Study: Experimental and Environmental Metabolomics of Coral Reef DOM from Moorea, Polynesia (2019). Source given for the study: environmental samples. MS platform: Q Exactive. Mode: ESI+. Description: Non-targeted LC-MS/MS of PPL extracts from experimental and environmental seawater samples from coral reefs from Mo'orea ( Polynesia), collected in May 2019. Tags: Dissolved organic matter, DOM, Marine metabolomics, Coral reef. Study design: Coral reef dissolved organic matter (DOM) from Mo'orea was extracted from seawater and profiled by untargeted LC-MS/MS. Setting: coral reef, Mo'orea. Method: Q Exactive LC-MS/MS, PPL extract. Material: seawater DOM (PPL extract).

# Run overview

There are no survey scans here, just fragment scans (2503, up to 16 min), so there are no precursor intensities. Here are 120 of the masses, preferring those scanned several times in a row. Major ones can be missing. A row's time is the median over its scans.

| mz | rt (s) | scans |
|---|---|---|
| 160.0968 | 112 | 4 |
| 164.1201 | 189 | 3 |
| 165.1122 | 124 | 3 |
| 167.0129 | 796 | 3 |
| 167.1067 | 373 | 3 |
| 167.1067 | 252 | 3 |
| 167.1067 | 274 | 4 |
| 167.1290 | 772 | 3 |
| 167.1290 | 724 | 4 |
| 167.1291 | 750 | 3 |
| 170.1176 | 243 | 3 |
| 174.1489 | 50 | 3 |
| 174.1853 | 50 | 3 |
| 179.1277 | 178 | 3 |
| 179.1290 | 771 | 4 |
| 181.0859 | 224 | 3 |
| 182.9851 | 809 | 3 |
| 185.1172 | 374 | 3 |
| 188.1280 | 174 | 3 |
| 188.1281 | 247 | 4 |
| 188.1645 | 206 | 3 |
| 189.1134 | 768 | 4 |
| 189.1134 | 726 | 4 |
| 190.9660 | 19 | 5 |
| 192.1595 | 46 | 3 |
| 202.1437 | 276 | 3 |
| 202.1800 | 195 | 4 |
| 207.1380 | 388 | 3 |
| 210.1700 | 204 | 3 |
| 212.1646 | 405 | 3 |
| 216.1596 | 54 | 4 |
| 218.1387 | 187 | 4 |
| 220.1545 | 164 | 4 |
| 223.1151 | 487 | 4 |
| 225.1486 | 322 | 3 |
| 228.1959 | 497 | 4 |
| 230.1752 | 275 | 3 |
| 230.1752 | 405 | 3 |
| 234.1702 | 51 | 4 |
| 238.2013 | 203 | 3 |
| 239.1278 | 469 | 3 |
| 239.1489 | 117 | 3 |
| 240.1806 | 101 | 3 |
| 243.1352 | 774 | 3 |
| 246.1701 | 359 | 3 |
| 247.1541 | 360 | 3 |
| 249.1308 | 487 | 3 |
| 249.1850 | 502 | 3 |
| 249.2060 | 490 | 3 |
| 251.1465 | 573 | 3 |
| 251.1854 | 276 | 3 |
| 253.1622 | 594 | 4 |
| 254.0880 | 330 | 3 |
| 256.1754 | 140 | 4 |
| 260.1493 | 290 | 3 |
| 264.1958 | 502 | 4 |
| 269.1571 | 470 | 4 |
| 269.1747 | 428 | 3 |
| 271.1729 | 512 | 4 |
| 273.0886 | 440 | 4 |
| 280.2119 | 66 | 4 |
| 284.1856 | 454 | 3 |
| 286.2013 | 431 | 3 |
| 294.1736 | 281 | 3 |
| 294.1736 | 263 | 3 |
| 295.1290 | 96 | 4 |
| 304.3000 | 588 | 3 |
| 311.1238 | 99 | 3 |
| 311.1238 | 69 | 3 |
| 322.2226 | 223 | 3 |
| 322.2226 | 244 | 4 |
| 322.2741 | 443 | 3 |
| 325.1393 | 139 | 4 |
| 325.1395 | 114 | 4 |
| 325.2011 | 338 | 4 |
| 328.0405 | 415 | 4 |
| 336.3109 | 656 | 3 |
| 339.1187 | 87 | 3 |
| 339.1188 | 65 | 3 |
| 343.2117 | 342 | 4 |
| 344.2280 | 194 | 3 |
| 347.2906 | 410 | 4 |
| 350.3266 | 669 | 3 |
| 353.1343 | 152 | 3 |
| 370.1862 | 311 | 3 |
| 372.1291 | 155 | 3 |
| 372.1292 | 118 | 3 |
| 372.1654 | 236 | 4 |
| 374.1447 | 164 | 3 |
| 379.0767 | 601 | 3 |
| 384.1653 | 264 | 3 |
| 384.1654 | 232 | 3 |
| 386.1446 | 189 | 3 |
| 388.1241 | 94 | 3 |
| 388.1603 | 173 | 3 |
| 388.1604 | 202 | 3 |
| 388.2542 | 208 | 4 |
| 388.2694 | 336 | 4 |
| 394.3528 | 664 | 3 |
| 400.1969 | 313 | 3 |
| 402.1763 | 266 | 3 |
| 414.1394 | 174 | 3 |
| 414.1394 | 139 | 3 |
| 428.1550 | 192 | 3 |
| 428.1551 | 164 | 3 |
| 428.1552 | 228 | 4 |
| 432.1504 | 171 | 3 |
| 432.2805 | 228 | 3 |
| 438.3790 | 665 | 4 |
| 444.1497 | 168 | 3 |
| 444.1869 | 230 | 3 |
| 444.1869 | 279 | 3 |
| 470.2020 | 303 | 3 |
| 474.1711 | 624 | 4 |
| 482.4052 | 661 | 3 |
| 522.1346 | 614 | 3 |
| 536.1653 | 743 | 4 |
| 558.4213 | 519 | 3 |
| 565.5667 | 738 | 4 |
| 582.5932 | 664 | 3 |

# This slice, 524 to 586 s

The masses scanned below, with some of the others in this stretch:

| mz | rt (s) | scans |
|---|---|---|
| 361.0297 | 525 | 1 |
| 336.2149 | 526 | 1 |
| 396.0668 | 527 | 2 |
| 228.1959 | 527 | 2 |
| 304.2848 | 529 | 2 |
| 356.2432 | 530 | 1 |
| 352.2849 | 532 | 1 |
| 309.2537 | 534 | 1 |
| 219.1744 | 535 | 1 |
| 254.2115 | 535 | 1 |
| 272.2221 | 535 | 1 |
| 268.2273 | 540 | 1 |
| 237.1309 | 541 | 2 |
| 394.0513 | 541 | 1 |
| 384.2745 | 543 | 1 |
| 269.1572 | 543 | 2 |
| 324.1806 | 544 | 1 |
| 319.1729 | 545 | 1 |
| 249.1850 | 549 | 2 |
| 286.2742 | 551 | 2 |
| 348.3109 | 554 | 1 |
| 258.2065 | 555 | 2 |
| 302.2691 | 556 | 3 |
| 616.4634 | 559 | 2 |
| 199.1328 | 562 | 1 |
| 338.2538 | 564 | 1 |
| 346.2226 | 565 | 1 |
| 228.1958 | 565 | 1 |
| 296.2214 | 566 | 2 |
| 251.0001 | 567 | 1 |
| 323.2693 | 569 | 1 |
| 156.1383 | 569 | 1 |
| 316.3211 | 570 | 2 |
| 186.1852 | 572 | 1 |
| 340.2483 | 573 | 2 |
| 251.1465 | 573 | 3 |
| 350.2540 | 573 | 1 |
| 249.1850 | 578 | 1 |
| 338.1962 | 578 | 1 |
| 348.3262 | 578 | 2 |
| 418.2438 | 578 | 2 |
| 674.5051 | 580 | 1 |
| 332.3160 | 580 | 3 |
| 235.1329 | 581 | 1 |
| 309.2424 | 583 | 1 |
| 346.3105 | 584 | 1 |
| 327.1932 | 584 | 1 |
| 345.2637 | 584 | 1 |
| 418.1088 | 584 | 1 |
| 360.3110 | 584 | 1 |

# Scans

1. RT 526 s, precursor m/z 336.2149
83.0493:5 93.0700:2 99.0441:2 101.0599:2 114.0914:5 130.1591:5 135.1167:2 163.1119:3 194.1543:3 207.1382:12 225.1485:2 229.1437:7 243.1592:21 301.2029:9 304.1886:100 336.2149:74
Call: Composition C17H31NNaO4+; not identified further. Another ion of the same compound would help confirm this.
Peak formulas, by exact mass:
- m/z 336.2149 precursor
- m/z 304.1886 C16H27NNaO3+ loss of CH4O
- m/z 243.1592 C13H23O4+ loss of C4H8NNa
- m/z 229.1437 C12H21O4+
- m/z 207.1382 C13H19O2+
- m/z 130.1591 C8H20N+
- m/z 114.0914 C6H12NO+
- m/z 83.0493 C5H7O+

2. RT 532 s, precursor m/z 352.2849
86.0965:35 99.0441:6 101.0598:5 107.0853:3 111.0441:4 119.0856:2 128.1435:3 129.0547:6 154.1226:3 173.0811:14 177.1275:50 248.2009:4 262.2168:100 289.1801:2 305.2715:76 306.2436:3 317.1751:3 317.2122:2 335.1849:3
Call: Composition C21H38NO3+; not identified further.
Peak formulas, by exact mass:
- m/z 305.2715 C20H35NO+•
- m/z 262.2168 C17H28NO+ loss of C4H10O2
- m/z 177.1275 C12H17O+
- m/z 129.0547 C6H9O3+
- m/z 111.0441 C6H7O2+
- m/z 101.0598 C5H9O2+
- m/z 99.0441 C5H7O2+
- m/z 86.0965 C5H12N+

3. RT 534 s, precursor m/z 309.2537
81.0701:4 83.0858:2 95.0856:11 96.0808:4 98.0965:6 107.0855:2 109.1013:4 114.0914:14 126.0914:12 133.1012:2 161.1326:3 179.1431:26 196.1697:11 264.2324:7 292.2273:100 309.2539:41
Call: Composition C18H33N2O2+; not identified further.
Peak formulas, by exact mass:
- m/z 309.2539 precursor
- m/z 292.2273 C18H30NO2+ loss of NH3
- m/z 264.2324 C17H30NO+ loss of CH3NO
- m/z 196.1697 C12H22NO+
- m/z 179.1431 C12H19O+
- m/z 126.0914 C7H12NO+
- m/z 114.0914 C6H12NO+
- m/z 98.0965 C6H12N+
- m/z 96.0808 C6H10N+
- m/z 95.0856 C7H11+
- m/z 81.0701 C6H9+

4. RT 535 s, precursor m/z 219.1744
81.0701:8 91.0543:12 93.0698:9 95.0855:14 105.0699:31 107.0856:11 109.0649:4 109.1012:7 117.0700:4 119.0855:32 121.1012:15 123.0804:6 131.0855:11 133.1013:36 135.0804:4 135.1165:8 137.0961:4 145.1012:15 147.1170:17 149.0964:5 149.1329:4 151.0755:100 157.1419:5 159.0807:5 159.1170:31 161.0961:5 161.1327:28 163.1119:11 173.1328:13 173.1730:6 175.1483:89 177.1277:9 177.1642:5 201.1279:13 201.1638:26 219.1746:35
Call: Composition C15H23O+; not identified further.
Peak formulas, by exact mass:
- m/z 219.1746 precursor
- m/z 201.1638 C15H21+ loss of H2O
- m/z 177.1642 C13H21+ loss of C2H2O
- m/z 177.1277 C12H17O+ loss of C3H6
- m/z 175.1483 C13H19+ loss of C2H4O
- m/z 173.1328 C13H17+ loss of C2H6O
- m/z 163.1119 C11H15O+ loss of C4H8
- m/z 161.1327 C12H17+ loss of C3H6O
- m/z 161.0961 C11H13O+ loss of C4H10
- m/z 159.1170 C12H15+ loss of C3H8O
- m/z 149.1329 C11H17+ loss of C4H6O
- m/z 149.0964 C10H13O+ loss of C5H10
- m/z 147.1170 C11H15+ loss of C4H8O
- m/z 145.1012 C11H13+ loss of C4H10O
- m/z 137.0961 C9H13O+ loss of C6H10
- m/z 135.1165 C10H15+ loss of C5H8O
- m/z 133.1013 C10H13+ loss of C5H10O
- m/z 131.0855 C10H11+ loss of C5H12O
- m/z 123.0804 C8H11O+ loss of C7H12
- m/z 121.1012 C9H13+ loss of C6H10O
- m/z 119.0855 C9H11+
- m/z 117.0700 C9H9+
- m/z 109.1012 C8H13+
- m/z 107.0856 C8H11+
- m/z 105.0699 C8H9+
- m/z 95.0855 C7H11+
- m/z 93.0698 C7H9+
- m/z 91.0543 C7H7+
- m/z 81.0701 C6H9+

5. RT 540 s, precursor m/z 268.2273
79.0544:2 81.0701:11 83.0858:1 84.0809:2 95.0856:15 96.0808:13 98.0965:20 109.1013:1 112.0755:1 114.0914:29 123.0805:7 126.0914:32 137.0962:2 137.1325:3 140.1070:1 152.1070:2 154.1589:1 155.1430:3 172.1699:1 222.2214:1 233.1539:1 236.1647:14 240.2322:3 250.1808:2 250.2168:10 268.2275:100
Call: Composition C16H30NO2+; not identified further.
Peak formulas, by exact mass:
- m/z 268.2275 precursor
- m/z 250.2168 C16H28NO+ loss of H2O
- m/z 240.2322 C15H30NO+ loss of CO
- m/z 155.1430 C10H19O+
- m/z 152.1070 C9H14NO+
- m/z 137.1325 C10H17+
- m/z 137.0962 C9H13O+
- m/z 126.0914 C7H12NO+
- m/z 123.0805 C8H11O+
- m/z 114.0914 C6H12NO+
- m/z 98.0965 C6H12N+
- m/z 96.0808 C6H10N+
- m/z 95.0856 C7H11+
- m/z 84.0809 C5H10N+
- m/z 81.0701 C6H9+
- m/z 79.0544 C6H7+

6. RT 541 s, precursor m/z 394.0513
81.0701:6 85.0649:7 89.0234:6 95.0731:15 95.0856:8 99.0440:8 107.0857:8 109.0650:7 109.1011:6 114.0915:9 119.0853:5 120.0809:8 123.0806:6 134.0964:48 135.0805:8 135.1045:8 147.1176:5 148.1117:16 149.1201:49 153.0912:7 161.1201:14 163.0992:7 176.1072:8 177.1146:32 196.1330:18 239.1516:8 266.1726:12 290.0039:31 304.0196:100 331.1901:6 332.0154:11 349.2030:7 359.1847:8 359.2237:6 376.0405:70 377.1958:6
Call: Best ion formula, uncertain: C18H17ClNO5S+.
Peak formulas, by exact mass:
- m/z 376.0405 C18H15ClNO4S+ loss of H2O
- m/z 332.0154 C16H11ClNO3S+ loss of C2H6O2
- m/z 304.0196 C15H11ClNO2S+ loss of C3H6O3
- m/z 290.0039 C14H9ClNO2S+
- m/z 176.1072 C11H14NO+
- m/z 153.0912 C9H13O2+
- m/z 148.1117 C10H14N+
- m/z 135.0805 C9H11O+
- m/z 134.0964 C9H12N+
- m/z 123.0806 C8H11O+
- m/z 120.0809 C8H10N+
- m/z 119.0853 C9H11+
- m/z 114.0915 C6H12NO+
- m/z 109.1011 C8H13+
- m/z 109.0650 C7H9O+
- m/z 107.0857 C8H11+
- m/z 99.0440 C5H7O2+
- m/z 95.0856 C7H11+
- m/z 89.0234 C3H5O3+
- m/z 85.0649 C5H9O+
- m/z 81.0701 C6H9+

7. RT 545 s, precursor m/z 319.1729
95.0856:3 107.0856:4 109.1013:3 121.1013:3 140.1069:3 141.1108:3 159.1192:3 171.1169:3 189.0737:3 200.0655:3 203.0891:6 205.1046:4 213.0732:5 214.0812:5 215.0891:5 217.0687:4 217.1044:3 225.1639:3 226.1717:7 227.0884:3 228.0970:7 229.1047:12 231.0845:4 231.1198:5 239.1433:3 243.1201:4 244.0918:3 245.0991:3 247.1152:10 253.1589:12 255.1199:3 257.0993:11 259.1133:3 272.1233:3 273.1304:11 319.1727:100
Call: Formula only (level 4): ion C19H27O2S+; adduct uncertain.
Peak formulas, by exact mass:
- m/z 319.1727 precursor
- m/z 273.1304 C17H21OS+ loss of C2H6O
- m/z 272.1233 C17H20OS+•
- m/z 257.0993 C16H17OS+
- m/z 255.1199 C17H19S+
- m/z 253.1589 C18H21O+
- m/z 247.1152 C15H19OS+ loss of C4H8O
- m/z 245.0991 C15H17OS+ loss of C4H10O
- m/z 244.0918 C15H16OS+•
- m/z 243.1201 C16H19S+ loss of C3H8O2
- m/z 239.1433 C17H19O+
- m/z 231.1198 C15H19S+ loss of C4H8O2
- m/z 231.0845 C14H15OS+ loss of C5H12O
- m/z 229.1047 C15H17S+ loss of C4H10O2
- m/z 228.0970 C15H16S+•
- m/z 226.1717 C17H22+•
- m/z 225.1639 C17H21+ loss of C2H6O2S
- m/z 217.1044 C14H17S+
- m/z 217.0687 C13H13OS+
- m/z 215.0891 C14H15S+
- m/z 214.0812 C14H14S+•
- m/z 205.1046 C13H17S+
- m/z 203.0891 C13H15S+
- m/z 200.0655 C13H12S+•
- m/z 189.0737 C12H13S+
- m/z 171.1169 C13H15+
- m/z 121.1013 C9H13+
- m/z 109.1013 C8H13+
- m/z 107.0856 C8H11+
- m/z 95.0856 C7H11+

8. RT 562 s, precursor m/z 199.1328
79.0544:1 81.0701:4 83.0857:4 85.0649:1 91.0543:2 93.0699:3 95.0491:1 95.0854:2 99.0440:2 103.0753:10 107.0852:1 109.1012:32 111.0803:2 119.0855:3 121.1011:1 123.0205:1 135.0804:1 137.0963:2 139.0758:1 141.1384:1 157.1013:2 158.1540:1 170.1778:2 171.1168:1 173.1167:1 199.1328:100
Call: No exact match. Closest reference: FA 9:2 ([M+H]+ 155.1067), shifted by +44.0262 (+C2H4O). So [M+H]+ of C11H18O3. The link is tentative.
Peak formulas, by exact mass:
- m/z 199.1328 precursor
- m/z 139.0758 C8H11O2+ loss of C3H8O
- m/z 137.0963 C9H13O+ loss of C2H6O2
- m/z 135.0804 C9H11O+
- m/z 119.0855 C9H11+
- m/z 111.0803 C7H11O+ loss of C4H8O2
- m/z 109.1012 C8H13+ loss of C3H6O3
- m/z 107.0852 C8H11+ loss of C3H8O3
- m/z 103.0753 C5H11O2+ loss of C6H8O
- m/z 99.0440 C5H7O2+
- m/z 95.0854 C7H11+
- m/z 95.0491 C6H7O+
- m/z 93.0699 C7H9+
- m/z 91.0543 C7H7+
- m/z 85.0649 C5H9O+
- m/z 83.0857 C6H11+
- m/z 81.0701 C6H9+
- m/z 79.0544 C6H7+

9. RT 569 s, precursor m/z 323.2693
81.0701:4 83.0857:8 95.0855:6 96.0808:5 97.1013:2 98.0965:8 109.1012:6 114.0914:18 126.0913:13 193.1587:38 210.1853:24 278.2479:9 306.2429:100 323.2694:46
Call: Composition C19H35N2O2+; not identified further.
Peak formulas, by exact mass:
- m/z 323.2694 precursor
- m/z 306.2429 C19H32NO2+ loss of NH3
- m/z 278.2479 C18H32NO+ loss of CH3NO
- m/z 210.1853 C13H24NO+
- m/z 193.1587 C13H21O+
- m/z 126.0913 C7H12NO+
- m/z 114.0914 C6H12NO+
- m/z 109.1012 C8H13+
- m/z 98.0965 C6H12N+
- m/z 96.0808 C6H10N+
- m/z 95.0855 C7H11+
- m/z 83.0857 C6H11+

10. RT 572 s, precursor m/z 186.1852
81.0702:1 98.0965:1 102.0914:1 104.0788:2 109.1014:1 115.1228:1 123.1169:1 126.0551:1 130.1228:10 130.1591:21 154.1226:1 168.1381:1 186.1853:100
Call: C11H24NO+; most likely C11H23NO as [M+H]+. No structure assigned.
Peak formulas, by exact mass:
- m/z 186.1853 precursor
- m/z 130.1591 C8H20N+ loss of C3H4O
- m/z 130.1228 C7H16NO+ loss of C4H8
- m/z 81.0702 C6H9+
Chance of each structure for C11H23NO [M+H]+:
- N,N-dibutylpropanamide, CCCCN(CCCC)C(=O)CC (0.20)
- none of these (0.80)

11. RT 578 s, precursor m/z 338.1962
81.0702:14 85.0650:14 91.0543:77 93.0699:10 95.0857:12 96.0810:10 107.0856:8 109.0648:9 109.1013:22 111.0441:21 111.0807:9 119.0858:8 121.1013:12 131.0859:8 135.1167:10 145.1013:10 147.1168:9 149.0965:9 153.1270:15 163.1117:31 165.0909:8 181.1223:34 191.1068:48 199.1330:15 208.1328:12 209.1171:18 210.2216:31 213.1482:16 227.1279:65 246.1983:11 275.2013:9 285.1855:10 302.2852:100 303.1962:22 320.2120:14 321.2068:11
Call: C18H28NO5+; most likely C18H24O5 as [M+NH4]+. No structure assigned.
Peak formulas, by exact mass:
- m/z 246.1983 C17H26O+•
- m/z 227.1279 C12H19O4+
- m/z 213.1482 C12H21O3+
- m/z 209.1171 C12H17O3+
- m/z 208.1328 C12H18NO2+
- m/z 199.1330 C11H19O3+
- m/z 191.1068 C12H15O2+
- m/z 181.1223 C11H17O2+
- m/z 165.0909 C10H13O2+
- m/z 163.1117 C11H15O+
- m/z 153.1270 C10H17O+
- m/z 149.0965 C10H13O+
- m/z 147.1168 C11H15+
- m/z 145.1013 C11H13+
- m/z 135.1167 C10H15+
- m/z 131.0859 C10H11+
- m/z 121.1013 C9H13+
- m/z 119.0858 C9H11+
- m/z 111.0807 C7H11O+
- m/z 111.0441 C6H7O2+
- m/z 109.1013 C8H13+
- m/z 109.0648 C7H9O+
- m/z 107.0856 C8H11+
- m/z 95.0857 C7H11+
- m/z 93.0699 C7H9+
- m/z 91.0543 C7H7+
- m/z 85.0650 C5H9O+
- m/z 81.0702 C6H9+

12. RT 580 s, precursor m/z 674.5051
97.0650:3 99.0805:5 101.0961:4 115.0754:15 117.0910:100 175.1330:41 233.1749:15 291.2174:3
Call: [M+NH4]+ of C33H68O12, probably PPG (11), CC(O)COC(C)COC(C)COC(C)COC(C)COC(C)COC(C)COC(C)COC(C)COC(C)COC(C)CO. Likely class: Organooxygen compounds.
Peak formulas, by exact mass:
- m/z 233.1749 C12H25O4+
- m/z 175.1330 C9H19O3+
- m/z 117.0910 C6H13O2+
- m/z 115.0754 C6H11O2+
- m/z 101.0961 C6H13O+
- m/z 99.0805 C6H11O+
Chance of each structure for C33H68O12 [M+NH4]+:
- PPG (11), CC(O)COC(C)COC(C)COC(C)COC(C)COC(C)COC(C)COC(C)COC(C)COC(C)COC(C)CO (0.71)
- none of these (0.29)

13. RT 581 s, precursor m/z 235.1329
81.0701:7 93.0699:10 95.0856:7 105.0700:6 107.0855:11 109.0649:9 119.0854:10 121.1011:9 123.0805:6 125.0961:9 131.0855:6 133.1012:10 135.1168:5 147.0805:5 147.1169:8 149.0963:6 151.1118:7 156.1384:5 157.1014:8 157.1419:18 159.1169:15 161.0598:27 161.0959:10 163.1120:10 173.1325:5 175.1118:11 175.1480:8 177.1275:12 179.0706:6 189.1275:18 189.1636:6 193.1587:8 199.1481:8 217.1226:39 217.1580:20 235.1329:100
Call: C14H19O3+; most likely C14H18O3 as [M+H]+. No structure assigned.
Peak formulas, by exact mass:
- m/z 235.1329 precursor
- m/z 217.1226 C14H17O2+ loss of H2O
- m/z 189.1275 C13H17O+ loss of CH2O2
- m/z 179.0706 C10H11O3+ loss of C4H8
- m/z 177.1275 C12H17O+ loss of C2H2O2
- m/z 175.1118 C12H15O+ loss of C2H4O2
- m/z 173.1325 C13H17+ loss of CH2O3
- m/z 163.1120 C11H15O+ loss of C3H4O2
- m/z 161.0959 C11H13O+ loss of C3H6O2
- m/z 161.0598 C10H9O2+ loss of C4H10O
- m/z 159.1169 C12H15+ loss of C2H4O3
- m/z 157.1014 C12H13+ loss of C2H6O3
- m/z 151.1118 C10H15O+ loss of C4H4O2
- m/z 149.0963 C10H13O+ loss of C4H6O2
- m/z 147.1169 C11H15+ loss of C3H4O3
- m/z 147.0805 C10H11O+ loss of C4H8O2
- m/z 135.1168 C10H15+
- m/z 133.1012 C10H13+
- m/z 131.0855 C10H11+
- m/z 125.0961 C8H13O+
- m/z 123.0805 C8H11O+
- m/z 121.1011 C9H13+
- m/z 119.0854 C9H11+
- m/z 109.0649 C7H9O+
- m/z 107.0855 C8H11+
- m/z 105.0700 C8H9+
- m/z 95.0856 C7H11+
- m/z 93.0699 C7H9+
- m/z 81.0701 C6H9+

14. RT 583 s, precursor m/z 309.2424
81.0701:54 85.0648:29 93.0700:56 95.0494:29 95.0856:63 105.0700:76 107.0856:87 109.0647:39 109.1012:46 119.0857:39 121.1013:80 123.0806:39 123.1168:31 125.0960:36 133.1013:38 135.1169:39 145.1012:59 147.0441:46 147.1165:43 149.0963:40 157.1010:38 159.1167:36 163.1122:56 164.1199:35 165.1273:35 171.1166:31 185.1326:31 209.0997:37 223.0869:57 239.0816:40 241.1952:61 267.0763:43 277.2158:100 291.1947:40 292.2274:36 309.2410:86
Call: C19H33O3+; most likely C19H32O3 as [M+H]+. No structure assigned.
Peak formulas, by exact mass:
- m/z 309.2410 precursor
- m/z 277.2158 C18H29O2+ loss of CH4O
- m/z 241.1952 C18H25+
- m/z 165.1273 C11H17O+
- m/z 164.1199 C11H16O+•
- m/z 163.1122 C11H15O+
- m/z 159.1167 C12H15+
- m/z 157.1010 C12H13+
- m/z 149.0963 C10H13O+
- m/z 147.1165 C11H15+
- m/z 145.1012 C11H13+
- m/z 135.1169 C10H15+
- m/z 133.1013 C10H13+
- m/z 125.0960 C8H13O+
- m/z 123.1168 C9H15+
- m/z 123.0806 C8H11O+
- m/z 121.1013 C9H13+
- m/z 119.0857 C9H11+
- m/z 109.1012 C8H13+
- m/z 109.0647 C7H9O+
- m/z 107.0856 C8H11+
- m/z 105.0700 C8H9+
- m/z 95.0856 C7H11+
- m/z 95.0494 C6H7O+
- m/z 93.0700 C7H9+
- m/z 85.0648 C5H9O+
- m/z 81.0701 C6H9+

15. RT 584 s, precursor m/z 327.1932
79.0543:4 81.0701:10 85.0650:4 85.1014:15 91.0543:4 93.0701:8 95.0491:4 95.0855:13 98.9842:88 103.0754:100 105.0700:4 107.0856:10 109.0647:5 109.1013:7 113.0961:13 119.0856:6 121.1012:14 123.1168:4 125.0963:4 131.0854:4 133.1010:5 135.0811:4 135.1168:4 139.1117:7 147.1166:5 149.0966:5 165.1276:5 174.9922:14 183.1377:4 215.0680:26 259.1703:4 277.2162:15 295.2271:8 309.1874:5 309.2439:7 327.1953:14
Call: Best ion formula, uncertain: C14H32O6P+.
Peak formulas, by exact mass:
- m/z 327.1953 precursor
- m/z 215.0680 C6H16O6P+
- m/z 183.1377 C11H19O2+
- m/z 165.1276 C11H17O+
- m/z 149.0966 C10H13O+
- m/z 147.1166 C11H15+
- m/z 139.1117 C9H15O+
- m/z 135.0811 C9H11O+
- m/z 133.1010 C10H13+
- m/z 121.1012 C9H13+
- m/z 119.0856 C9H11+
- m/z 113.0961 C7H13O+
- m/z 109.1013 C8H13+
- m/z 109.0647 C7H9O+
- m/z 107.0856 C8H11+
- m/z 105.0700 C8H9+
- m/z 103.0754 C5H11O2+
- m/z 98.9842 H4O4P+
- m/z 95.0855 C7H11+
- m/z 93.0701 C7H9+
- m/z 85.1014 C6H13+
- m/z 81.0701 C6H9+
- m/z 79.0543 C6H7+

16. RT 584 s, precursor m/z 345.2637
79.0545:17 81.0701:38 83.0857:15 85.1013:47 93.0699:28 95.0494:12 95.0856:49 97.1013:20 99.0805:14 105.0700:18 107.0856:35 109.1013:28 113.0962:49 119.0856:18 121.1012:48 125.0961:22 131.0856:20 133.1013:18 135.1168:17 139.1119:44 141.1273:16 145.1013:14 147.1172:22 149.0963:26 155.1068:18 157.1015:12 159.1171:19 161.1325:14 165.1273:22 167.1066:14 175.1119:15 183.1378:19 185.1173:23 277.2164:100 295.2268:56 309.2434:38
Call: A weak lead: FA 18:1;O3 methyl ester, C19H36O5, [M+H]+.
Peak formulas, by exact mass:
- m/z 309.2434 C19H33O3+ loss of 2 H2O
- m/z 295.2268 C18H31O3+
- m/z 277.2164 C18H29O2+
- m/z 185.1173 C10H17O3+
- m/z 183.1378 C11H19O2+
- m/z 175.1119 C12H15O+
- m/z 167.1066 C10H15O2+
- m/z 165.1273 C11H17O+
- m/z 161.1325 C12H17+
- m/z 159.1171 C12H15+
- m/z 157.1015 C12H13+
- m/z 155.1068 C9H15O2+
- m/z 149.0963 C10H13O+
- m/z 147.1172 C11H15+
- m/z 145.1013 C11H13+
- m/z 141.1273 C9H17O+
- m/z 139.1119 C9H15O+
- m/z 135.1168 C10H15+
- m/z 133.1013 C10H13+
- m/z 131.0856 C10H11+
- m/z 125.0961 C8H13O+
- m/z 121.1012 C9H13+
- m/z 119.0856 C9H11+
- m/z 113.0962 C7H13O+
- m/z 109.1013 C8H13+
- m/z 107.0856 C8H11+
- m/z 105.0700 C8H9+
- m/z 99.0805 C6H11O+
- m/z 97.1013 C7H13+
- m/z 95.0856 C7H11+
- m/z 95.0494 C6H7O+
- m/z 93.0699 C7H9+
- m/z 85.1013 C6H13+
- m/z 83.0857 C6H11+
- m/z 81.0701 C6H9+
- m/z 79.0545 C6H7+

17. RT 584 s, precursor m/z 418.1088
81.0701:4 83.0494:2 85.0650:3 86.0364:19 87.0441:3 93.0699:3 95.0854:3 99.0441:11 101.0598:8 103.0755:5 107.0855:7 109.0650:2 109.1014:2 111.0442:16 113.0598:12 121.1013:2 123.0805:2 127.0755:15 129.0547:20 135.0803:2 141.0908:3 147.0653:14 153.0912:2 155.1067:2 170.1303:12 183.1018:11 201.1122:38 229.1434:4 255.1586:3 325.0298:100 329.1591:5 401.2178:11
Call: By mass alone: 147.0653 C6H11O4+, 129.0547 C6H9O3+, 127.0755 C7H11O2+, 113.0598 C6H9O2+, 111.0442 C6H7O2+, 107.0855 C8H11+, 103.0755 C5H11O2+, 101.0598 C5H9O2+, 99.0441 C5H7O2+. Formula candidates: C15H20N3O11+ 0.36. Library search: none.

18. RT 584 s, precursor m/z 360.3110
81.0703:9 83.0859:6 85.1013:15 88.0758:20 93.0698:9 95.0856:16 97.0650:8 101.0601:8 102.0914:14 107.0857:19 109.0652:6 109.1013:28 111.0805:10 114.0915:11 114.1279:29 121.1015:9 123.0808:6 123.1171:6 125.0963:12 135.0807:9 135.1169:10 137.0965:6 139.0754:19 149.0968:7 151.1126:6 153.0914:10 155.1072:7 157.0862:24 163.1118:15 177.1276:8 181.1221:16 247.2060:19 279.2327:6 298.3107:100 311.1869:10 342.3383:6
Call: Best ion formula, uncertain: C20H42NO4+.
Peak formulas, by exact mass:
- m/z 298.3107 C19H40NO+ loss of CH2O3
- m/z 279.2327 C18H31O2+
- m/z 247.2060 C17H27O+
- m/z 181.1221 C11H17O2+
- m/z 177.1276 C12H17O+
- m/z 163.1118 C11H15O+
- m/z 157.0862 C8H13O3+
- m/z 155.1072 C9H15O2+
- m/z 153.0914 C9H13O2+
- m/z 151.1126 C10H15O+
- m/z 149.0968 C10H13O+
- m/z 139.0754 C8H11O2+
- m/z 137.0965 C9H13O+
- m/z 135.1169 C10H15+
- m/z 135.0807 C9H11O+
- m/z 125.0963 C8H13O+
- m/z 123.1171 C9H15+
- m/z 123.0808 C8H11O+
- m/z 121.1015 C9H13+
- m/z 111.0805 C7H11O+
- m/z 109.1013 C8H13+
- m/z 109.0652 C7H9O+
- m/z 107.0857 C8H11+
- m/z 101.0601 C5H9O2+
- m/z 97.0650 C6H9O+
- m/z 95.0856 C7H11+
- m/z 93.0698 C7H9+
- m/z 85.1013 C6H13+
- m/z 83.0859 C6H11+
- m/z 81.0703 C6H9+

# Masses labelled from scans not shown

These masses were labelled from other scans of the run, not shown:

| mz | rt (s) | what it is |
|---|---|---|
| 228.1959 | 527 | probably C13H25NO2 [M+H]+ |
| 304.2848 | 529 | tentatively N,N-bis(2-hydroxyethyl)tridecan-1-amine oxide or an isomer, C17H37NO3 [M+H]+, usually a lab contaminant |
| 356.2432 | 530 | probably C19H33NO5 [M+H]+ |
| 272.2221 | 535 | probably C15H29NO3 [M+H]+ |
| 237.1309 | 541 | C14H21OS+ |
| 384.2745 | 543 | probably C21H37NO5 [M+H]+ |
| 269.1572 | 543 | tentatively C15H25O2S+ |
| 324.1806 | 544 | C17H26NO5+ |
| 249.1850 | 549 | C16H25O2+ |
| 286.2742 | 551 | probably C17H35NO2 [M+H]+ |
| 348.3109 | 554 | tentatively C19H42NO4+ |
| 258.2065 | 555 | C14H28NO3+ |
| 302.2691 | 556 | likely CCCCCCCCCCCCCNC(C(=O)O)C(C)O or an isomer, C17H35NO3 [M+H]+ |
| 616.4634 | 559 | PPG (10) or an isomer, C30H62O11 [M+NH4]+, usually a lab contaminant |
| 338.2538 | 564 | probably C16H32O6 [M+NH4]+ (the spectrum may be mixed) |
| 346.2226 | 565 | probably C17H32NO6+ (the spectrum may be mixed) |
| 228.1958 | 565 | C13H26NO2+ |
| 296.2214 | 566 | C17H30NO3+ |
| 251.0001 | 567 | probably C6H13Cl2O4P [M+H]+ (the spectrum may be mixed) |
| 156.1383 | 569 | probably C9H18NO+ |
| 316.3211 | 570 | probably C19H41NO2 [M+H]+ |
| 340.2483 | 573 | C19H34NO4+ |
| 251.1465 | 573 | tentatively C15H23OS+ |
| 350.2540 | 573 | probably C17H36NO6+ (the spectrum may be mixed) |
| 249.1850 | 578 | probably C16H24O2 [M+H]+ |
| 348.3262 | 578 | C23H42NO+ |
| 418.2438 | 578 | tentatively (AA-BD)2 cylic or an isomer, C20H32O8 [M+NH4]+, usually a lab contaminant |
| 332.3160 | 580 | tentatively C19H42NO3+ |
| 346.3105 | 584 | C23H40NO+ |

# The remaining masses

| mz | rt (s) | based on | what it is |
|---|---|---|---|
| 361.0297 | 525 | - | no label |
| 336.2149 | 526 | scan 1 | probably C17H31NNaO4+ |
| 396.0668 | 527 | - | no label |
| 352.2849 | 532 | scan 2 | C21H38NO3+ |
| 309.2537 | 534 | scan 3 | C18H33N2O2+ |
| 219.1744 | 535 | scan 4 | C15H23O+ |
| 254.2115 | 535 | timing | probably [M+H-H2O]+ of the molecule that gives 272.2221 (C15H29NO3) |
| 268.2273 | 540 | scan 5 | C16H30NO2+ |
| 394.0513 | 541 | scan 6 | tentatively C18H17ClNO5S+ |
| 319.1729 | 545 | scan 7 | C19H27O2S+ |
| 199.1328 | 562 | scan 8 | probably C11H18O3 [M+H]+ |
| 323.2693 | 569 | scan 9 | C19H35N2O2+ |
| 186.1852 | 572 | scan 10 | probably C11H23NO [M+H]+ |
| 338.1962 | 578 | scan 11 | probably C18H24O5 [M+NH4]+ |
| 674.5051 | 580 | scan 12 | likely PPG (11), C33H68O12 [M+NH4]+, usually a lab contaminant |
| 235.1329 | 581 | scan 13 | probably C14H18O3 [M+H]+ |
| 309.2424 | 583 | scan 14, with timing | probably [M+H-2H2O]+ of the molecule that gives 345.2637 (tentatively FA 18:1;O3 methyl ester) |
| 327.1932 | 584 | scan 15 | tentatively C14H32O6P+ |
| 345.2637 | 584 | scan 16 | tentatively FA 18:1;O3 methyl ester, C19H36O5 [M+H]+ |
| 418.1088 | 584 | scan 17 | no label |
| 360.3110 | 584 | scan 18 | tentatively C20H42NO4+ |

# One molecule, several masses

- At 535 s, 2 masses probably come from one molecule, C15H29NO3: 272.2221 [M+H]+ and 254.2115 [M+H-H2O]+.
- At 584 s, 2 masses probably come from one molecule, tentatively FA 18:1;O3 methyl ester (C19H36O5): 345.2637 [M+H]+ and 309.2424 [M+H-2H2O]+.